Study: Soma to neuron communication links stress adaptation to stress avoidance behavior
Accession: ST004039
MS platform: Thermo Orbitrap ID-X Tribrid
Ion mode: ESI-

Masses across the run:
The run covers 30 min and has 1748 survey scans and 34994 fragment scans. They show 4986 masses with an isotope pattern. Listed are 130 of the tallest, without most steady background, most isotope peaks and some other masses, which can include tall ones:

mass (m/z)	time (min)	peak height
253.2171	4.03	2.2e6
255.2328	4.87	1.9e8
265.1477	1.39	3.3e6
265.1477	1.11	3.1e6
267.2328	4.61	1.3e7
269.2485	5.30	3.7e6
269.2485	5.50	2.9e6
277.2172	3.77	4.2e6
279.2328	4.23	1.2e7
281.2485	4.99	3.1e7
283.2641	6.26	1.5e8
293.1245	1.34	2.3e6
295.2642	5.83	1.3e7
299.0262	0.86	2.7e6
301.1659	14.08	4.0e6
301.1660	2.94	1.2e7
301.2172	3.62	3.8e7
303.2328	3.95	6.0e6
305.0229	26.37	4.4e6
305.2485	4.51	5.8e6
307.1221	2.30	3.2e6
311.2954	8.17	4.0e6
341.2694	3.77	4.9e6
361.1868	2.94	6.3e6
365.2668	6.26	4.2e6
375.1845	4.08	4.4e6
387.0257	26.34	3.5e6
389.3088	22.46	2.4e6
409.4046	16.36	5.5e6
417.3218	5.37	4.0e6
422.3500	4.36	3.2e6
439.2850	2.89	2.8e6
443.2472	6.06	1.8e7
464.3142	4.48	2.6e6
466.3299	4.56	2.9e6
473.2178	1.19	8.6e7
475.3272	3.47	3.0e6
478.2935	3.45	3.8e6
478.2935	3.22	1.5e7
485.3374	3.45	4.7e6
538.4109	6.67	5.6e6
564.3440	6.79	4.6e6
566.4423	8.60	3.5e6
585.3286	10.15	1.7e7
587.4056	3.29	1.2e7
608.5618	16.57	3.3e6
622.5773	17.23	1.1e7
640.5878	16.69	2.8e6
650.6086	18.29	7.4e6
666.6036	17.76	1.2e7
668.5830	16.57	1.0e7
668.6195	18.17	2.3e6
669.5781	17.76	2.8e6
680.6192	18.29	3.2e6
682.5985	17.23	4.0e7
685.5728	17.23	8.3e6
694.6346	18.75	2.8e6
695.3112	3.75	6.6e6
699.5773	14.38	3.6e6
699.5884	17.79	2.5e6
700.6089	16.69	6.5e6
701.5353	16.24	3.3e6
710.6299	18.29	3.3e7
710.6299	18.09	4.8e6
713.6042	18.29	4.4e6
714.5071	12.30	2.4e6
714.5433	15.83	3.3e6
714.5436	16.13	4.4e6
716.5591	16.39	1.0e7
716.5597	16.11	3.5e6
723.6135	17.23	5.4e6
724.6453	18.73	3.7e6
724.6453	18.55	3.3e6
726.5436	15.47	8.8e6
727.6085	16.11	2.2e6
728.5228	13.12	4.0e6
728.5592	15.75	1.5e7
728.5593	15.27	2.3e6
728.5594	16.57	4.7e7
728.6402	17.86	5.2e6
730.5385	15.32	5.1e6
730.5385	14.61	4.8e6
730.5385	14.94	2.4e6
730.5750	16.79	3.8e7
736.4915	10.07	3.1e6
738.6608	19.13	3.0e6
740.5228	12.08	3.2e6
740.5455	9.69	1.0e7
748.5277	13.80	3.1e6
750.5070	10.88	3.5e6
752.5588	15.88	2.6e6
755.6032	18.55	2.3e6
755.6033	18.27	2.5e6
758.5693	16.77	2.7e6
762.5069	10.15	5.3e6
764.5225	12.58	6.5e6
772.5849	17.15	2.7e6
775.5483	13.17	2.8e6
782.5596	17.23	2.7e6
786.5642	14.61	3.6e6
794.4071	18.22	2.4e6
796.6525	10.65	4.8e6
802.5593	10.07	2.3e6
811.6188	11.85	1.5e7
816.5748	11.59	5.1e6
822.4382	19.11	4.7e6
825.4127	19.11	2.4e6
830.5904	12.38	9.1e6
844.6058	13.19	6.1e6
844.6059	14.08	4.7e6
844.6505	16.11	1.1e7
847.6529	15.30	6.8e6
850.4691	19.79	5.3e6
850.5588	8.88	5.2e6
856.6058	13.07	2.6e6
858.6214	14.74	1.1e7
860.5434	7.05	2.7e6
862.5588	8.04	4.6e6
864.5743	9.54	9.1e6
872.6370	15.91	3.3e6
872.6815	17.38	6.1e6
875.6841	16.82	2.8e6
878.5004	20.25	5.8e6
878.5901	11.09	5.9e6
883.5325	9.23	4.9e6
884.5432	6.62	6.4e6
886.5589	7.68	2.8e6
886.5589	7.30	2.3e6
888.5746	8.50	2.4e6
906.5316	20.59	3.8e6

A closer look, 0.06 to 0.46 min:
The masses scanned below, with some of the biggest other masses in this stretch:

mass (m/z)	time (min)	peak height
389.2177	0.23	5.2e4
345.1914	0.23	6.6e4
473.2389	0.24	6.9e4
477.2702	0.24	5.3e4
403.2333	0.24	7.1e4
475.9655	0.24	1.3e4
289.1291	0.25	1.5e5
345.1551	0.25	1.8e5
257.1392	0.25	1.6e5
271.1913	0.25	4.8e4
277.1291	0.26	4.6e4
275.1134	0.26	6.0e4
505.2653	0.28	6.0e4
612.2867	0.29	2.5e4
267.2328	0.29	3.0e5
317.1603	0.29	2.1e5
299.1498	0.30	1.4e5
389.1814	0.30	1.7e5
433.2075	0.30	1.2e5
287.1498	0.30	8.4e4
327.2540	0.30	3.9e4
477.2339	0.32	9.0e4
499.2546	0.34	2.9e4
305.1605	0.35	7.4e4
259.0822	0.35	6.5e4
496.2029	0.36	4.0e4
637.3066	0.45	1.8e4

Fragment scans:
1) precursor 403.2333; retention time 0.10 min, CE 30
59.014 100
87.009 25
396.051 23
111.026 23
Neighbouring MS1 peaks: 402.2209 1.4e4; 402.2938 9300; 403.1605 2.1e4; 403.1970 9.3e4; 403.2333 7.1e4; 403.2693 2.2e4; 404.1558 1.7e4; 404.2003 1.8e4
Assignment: Ion formula C20H35O8-; adduct and structure open. Confidence 0.91.
Assigned peaks: 87.009 C3H3O3- | 59.014 C2H3O2-

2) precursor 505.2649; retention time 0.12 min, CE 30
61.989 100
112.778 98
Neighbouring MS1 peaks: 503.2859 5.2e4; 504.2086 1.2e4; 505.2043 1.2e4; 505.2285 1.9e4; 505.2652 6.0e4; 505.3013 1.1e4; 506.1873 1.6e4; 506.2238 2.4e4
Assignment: Best ion formula, uncertain: C24H41O11-. Another ion of the same compound would help confirm this. Some main peaks are unassigned, so the spectrum may be mixed.

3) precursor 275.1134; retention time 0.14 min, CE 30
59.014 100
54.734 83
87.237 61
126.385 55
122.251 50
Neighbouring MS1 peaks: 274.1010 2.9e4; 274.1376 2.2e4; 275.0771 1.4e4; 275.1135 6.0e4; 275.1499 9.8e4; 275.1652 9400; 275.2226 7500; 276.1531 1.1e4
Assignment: Ion formula C12H19O7-; adduct and structure open. This scan alone may not settle the call. Some main peaks are unassigned, so the spectrum may be mixed. The spectrum may be mixed.

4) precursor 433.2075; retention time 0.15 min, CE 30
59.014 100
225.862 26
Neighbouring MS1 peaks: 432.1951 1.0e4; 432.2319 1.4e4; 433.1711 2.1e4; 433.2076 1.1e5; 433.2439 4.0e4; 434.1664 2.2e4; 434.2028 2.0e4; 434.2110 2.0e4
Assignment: Best ion formula, uncertain: C20H33O10-. This scan alone may not settle the call. Confidence 0.88.
Assigned peaks: 59.014 C2H3O2-

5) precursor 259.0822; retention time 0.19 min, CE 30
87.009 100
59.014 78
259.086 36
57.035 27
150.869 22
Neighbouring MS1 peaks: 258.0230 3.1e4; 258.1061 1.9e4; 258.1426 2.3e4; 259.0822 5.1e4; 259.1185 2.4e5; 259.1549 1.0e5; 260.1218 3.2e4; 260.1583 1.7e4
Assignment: Ion formula C11H15O7-; adduct and structure open. Confidence 0.99.
Assigned peaks: 87.009 C3H3O3- | 59.014 C2H3O2- | 57.035 C3H5O-

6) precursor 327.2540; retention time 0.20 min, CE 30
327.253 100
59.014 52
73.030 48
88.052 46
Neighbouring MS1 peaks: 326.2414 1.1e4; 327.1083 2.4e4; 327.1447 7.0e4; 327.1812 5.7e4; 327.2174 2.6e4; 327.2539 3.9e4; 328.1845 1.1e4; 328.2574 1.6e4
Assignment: Ion formula C19H35O4-; adduct and structure open. Confidence 0.90.
Assigned peaks: 327.253 precursor | 73.030 C3H5O2- | 59.014 C2H3O2-

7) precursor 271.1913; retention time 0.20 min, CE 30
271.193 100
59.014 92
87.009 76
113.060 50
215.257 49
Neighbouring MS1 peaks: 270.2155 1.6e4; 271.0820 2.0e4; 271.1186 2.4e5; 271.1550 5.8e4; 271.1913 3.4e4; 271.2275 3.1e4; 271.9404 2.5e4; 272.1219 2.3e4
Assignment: Ion formula C15H27O4-; adduct and structure open. Confidence 0.94.
Assigned peaks: 271.193 precursor | 113.060 C6H9O2- | 87.009 C3H3O3- | 59.014 C2H3O2-

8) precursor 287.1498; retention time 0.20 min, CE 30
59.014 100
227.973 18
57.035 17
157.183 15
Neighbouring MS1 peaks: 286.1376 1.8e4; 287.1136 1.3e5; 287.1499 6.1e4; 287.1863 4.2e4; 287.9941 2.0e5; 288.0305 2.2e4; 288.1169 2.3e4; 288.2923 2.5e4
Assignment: Ion formula C14H23O6-; adduct and structure open. Confidence 0.90.
Assigned peaks: 59.014 C2H3O2- | 57.035 C3H5O-

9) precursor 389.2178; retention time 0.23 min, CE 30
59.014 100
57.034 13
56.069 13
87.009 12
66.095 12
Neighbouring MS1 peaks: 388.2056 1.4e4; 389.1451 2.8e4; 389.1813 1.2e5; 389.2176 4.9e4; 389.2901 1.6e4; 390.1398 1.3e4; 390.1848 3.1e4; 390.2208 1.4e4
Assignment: Ion formula C19H33O8-; adduct and structure open. Confidence 1.00.
Assigned peaks: 87.009 C3H3O3- | 59.014 C2H3O2- | 57.034 C3H5O-

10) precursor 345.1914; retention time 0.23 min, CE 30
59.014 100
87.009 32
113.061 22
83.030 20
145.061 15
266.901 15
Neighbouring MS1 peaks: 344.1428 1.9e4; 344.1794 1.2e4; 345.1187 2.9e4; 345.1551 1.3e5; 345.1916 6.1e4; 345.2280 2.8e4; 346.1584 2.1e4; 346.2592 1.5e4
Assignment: Ion formula C17H29O7-; adduct and structure open. Confidence 0.97.
Assigned peaks: 113.061 C6H9O2- | 87.009 C3H3O3- | 59.014 C2H3O2-

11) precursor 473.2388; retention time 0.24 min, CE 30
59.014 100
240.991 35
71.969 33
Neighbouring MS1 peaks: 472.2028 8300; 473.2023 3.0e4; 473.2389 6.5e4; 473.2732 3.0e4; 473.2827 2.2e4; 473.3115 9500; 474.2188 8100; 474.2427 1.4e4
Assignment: Best ion formula, uncertain: C23H37O10-. Another ion of the same compound would help confirm this. Confidence 0.80. The spectrum may be mixed.
Assigned peaks: 59.014 C2H3O2-

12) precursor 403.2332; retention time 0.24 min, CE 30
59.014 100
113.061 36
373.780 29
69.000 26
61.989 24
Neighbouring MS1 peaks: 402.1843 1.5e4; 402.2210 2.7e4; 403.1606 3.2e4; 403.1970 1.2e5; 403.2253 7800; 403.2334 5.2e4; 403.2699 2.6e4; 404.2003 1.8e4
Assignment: Best ion formula, uncertain: C20H35O8-. Confidence 0.82. The spectrum may be mixed.
Assigned peaks: 113.061 C6H9O2- | 59.014 C2H3O2-

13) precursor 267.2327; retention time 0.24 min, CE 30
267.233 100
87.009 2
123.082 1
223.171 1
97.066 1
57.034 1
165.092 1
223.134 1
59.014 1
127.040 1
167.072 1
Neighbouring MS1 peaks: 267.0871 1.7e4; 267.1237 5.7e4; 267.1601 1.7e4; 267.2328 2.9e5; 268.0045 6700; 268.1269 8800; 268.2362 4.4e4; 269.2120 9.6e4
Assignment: Likely formula C17H32O2 ([M-H]-, ion C17H31O2-). Confidence 0.86.
Assigned peaks: 267.233 precursor | 223.171 C14H23O2- (loss of C3H8) | 123.082 C8H11O- | 97.066 C6H9O- | 59.014 C2H3O2- | 57.034 C3H5O-

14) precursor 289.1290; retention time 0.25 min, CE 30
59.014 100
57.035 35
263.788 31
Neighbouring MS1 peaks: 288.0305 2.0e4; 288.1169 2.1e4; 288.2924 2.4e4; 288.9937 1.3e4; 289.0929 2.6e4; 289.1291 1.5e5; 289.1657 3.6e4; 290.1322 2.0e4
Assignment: Ion formula C13H21O7-; adduct and structure open. Confidence 0.93.
Assigned peaks: 59.014 C2H3O2- | 57.035 C3H5O-

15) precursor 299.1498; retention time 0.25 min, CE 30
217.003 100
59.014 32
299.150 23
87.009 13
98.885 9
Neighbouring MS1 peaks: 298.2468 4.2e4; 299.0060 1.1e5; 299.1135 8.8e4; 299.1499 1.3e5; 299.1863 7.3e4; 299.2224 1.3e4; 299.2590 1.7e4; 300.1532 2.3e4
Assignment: Best ion formula, uncertain: C15H23O6-. Another ion of the same compound would help confirm this. The spectrum may be mixed.

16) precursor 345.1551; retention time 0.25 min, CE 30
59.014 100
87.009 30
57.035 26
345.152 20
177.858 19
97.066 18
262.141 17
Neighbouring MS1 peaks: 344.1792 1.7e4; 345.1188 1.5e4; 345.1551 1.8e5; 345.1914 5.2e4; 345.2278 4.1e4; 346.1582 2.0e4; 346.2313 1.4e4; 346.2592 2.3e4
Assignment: Best ion formula, uncertain: C16H25O8-. Confidence 0.81.
Assigned peaks: 345.152 precursor | 97.066 C6H9O- | 87.009 C3H3O3- | 59.014 C2H3O2- | 57.035 C3H5O-

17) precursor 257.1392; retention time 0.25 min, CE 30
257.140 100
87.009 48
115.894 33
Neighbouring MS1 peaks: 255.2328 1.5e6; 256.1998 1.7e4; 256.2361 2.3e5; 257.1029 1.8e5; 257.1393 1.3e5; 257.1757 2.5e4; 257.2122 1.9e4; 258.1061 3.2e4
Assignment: Ion formula C13H21O5-; adduct and structure open. This scan alone may not settle the call. Confidence 0.92. The spectrum may be mixed.
Assigned peaks: 257.140 precursor | 87.009 C3H3O3-

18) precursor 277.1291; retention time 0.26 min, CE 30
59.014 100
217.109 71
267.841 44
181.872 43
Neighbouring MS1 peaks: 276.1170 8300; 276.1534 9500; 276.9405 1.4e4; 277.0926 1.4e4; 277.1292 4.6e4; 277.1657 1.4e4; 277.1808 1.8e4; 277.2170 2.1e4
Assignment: Ion formula C12H21O7-; adduct and structure open. Confidence 0.97.
Assigned peaks: 217.109 C10H17O5- (loss of C2H4O2) | 59.014 C2H3O2-

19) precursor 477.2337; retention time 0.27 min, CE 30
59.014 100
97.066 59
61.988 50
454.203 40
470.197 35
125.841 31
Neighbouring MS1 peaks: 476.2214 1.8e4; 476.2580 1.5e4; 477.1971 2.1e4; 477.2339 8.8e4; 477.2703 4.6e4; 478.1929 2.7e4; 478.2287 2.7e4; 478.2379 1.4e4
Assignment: Ion formula C22H37O11-; adduct and structure open. This scan alone may not settle the call. Confidence 0.92.
Assigned peaks: 97.066 C6H9O- | 59.014 C2H3O2-

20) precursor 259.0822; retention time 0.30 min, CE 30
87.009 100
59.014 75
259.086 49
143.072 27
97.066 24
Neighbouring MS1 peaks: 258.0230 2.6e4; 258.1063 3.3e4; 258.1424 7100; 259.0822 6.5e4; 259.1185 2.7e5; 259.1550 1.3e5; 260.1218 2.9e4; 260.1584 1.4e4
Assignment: Ion formula C11H15O7-; adduct and structure open. Confidence 0.99.
Assigned peaks: 143.072 C7H11O3- | 97.066 C6H9O- | 87.009 C3H3O3- | 59.014 C2H3O2-

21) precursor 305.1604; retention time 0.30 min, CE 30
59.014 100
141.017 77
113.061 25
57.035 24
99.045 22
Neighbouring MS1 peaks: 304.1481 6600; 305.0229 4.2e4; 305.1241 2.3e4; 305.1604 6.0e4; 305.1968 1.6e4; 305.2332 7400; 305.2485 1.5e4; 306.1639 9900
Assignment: Ion formula C14H25O7-; adduct and structure open. Another ion of the same compound would help confirm this. Confidence 0.94.
Assigned peaks: 113.061 C6H9O2- | 99.045 C5H7O2- | 59.014 C2H3O2- | 57.035 C3H5O-

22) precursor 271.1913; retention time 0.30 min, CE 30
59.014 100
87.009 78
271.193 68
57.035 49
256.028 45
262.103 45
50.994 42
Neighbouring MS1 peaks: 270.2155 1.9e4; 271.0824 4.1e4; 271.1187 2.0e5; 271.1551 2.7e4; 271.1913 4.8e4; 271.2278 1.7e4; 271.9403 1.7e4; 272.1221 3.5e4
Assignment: Ion formula C15H27O4-; adduct and structure open. Confidence 0.93.
Assigned peaks: 271.193 precursor | 87.009 C3H3O3- | 59.014 C2H3O2- | 57.035 C3H5O-

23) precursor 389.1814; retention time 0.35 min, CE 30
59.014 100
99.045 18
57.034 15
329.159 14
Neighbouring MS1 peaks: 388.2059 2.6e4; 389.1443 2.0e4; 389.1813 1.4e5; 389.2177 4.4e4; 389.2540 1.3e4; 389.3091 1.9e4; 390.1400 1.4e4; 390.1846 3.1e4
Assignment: Ion formula C18H29O9-; adduct and structure open. Confidence 0.99.
Assigned peaks: 99.045 C5H7O2- | 59.014 C2H3O2- | 57.034 C3H5O-

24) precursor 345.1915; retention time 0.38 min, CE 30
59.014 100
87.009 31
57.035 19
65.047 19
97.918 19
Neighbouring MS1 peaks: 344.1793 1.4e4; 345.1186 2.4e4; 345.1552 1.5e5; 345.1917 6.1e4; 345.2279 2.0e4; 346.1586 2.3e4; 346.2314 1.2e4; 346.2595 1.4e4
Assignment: Ion formula C17H29O7-; adduct and structure open. Confidence 0.93.
Assigned peaks: 87.009 C3H3O3- | 59.014 C2H3O2- | 57.035 C3H5O-

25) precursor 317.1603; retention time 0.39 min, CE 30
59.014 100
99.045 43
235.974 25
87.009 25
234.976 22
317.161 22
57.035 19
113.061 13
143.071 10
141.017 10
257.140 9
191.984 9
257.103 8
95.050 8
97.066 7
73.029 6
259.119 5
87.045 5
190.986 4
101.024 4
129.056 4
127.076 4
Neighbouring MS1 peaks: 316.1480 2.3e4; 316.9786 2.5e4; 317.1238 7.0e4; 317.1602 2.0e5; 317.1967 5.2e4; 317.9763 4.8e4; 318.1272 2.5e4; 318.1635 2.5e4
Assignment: Best ion formula, uncertain: C15H25O7-. Confidence 0.84.
Assigned peaks: 317.161 precursor | 259.119 C12H19O6- (loss of C3H6O) | 257.140 C13H21O5- (loss of C2H4O2) | 257.103 C12H17O6- (loss of C3H8O) | 143.071 C7H11O3- | 113.061 C6H9O2- | 101.024 C4H5O3- | 99.045 C5H7O2- | 97.066 C6H9O- | 95.050 C6H7O- | 87.045 C4H7O2- | 87.009 C3H3O3- | 73.029 C3H5O2- | 59.014 C2H3O2- | 57.035 C3H5O-

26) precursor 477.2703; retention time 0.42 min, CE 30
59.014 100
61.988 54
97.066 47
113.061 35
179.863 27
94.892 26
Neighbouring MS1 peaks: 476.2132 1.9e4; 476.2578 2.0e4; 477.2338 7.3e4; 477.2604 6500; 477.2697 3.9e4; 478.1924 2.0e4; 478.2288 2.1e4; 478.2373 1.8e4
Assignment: Best ion formula, uncertain: C23H41O10-. Another ion of the same compound would help confirm this. Confidence 0.76. The spectrum may be mixed.
Assigned peaks: 113.061 C6H9O2- | 97.066 C6H9O- | 59.014 C2H3O2-

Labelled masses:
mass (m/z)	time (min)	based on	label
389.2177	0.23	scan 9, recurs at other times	C19H33O8- (perhaps background, or a peak's tail)
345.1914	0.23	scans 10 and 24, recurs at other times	C17H29O7- (perhaps background, or a peak's tail)
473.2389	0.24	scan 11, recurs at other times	tentatively C23H37O10- (the spectrum may be mixed) (perhaps background, or a peak's tail)
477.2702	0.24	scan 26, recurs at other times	tentatively C23H41O10- (the spectrum may be mixed) (perhaps background, or a peak's tail)
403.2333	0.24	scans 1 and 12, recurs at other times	C20H35O8- (perhaps background, or a peak's tail)
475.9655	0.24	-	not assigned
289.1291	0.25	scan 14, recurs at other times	C13H21O7- (perhaps background, or a peak's tail)
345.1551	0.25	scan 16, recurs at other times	tentatively C16H25O8- (perhaps background, or a peak's tail)
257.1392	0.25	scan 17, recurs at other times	probably C13H21O5- (the spectrum may be mixed) (perhaps background, or a peak's tail)
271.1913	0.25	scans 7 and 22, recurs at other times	C15H27O4- (perhaps background, or a peak's tail)
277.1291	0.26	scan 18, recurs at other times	C12H21O7- (perhaps background, or a peak's tail)
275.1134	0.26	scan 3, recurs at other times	probably C12H19O7- (the spectrum may be mixed) (perhaps background, or a peak's tail)
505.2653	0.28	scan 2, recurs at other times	tentatively C24H41O11- (the spectrum may be mixed) (perhaps background, or a peak's tail)
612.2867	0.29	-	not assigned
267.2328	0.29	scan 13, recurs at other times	probably C17H32O2 [M-H]- (perhaps background, or a peak's tail)
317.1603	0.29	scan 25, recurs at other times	tentatively C15H25O7- (perhaps background, or a peak's tail)
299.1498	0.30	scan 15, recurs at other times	tentatively C15H23O6- (the spectrum may be mixed) (perhaps background, or a peak's tail)
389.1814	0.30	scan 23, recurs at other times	C18H29O9- (perhaps background, or a peak's tail)
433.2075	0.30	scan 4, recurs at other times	tentatively C20H33O10- (perhaps background, or a peak's tail)
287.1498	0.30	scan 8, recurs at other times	C14H23O6- (perhaps background, or a peak's tail)
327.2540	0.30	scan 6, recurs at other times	C19H35O4- (perhaps background, or a peak's tail)
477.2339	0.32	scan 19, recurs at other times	probably C22H37O11- (perhaps background, or a peak's tail)
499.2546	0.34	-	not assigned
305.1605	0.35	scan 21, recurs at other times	probably C14H25O7- (perhaps background, or a peak's tail)
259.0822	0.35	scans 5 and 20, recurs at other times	C11H15O7- (perhaps background, or a peak's tail)
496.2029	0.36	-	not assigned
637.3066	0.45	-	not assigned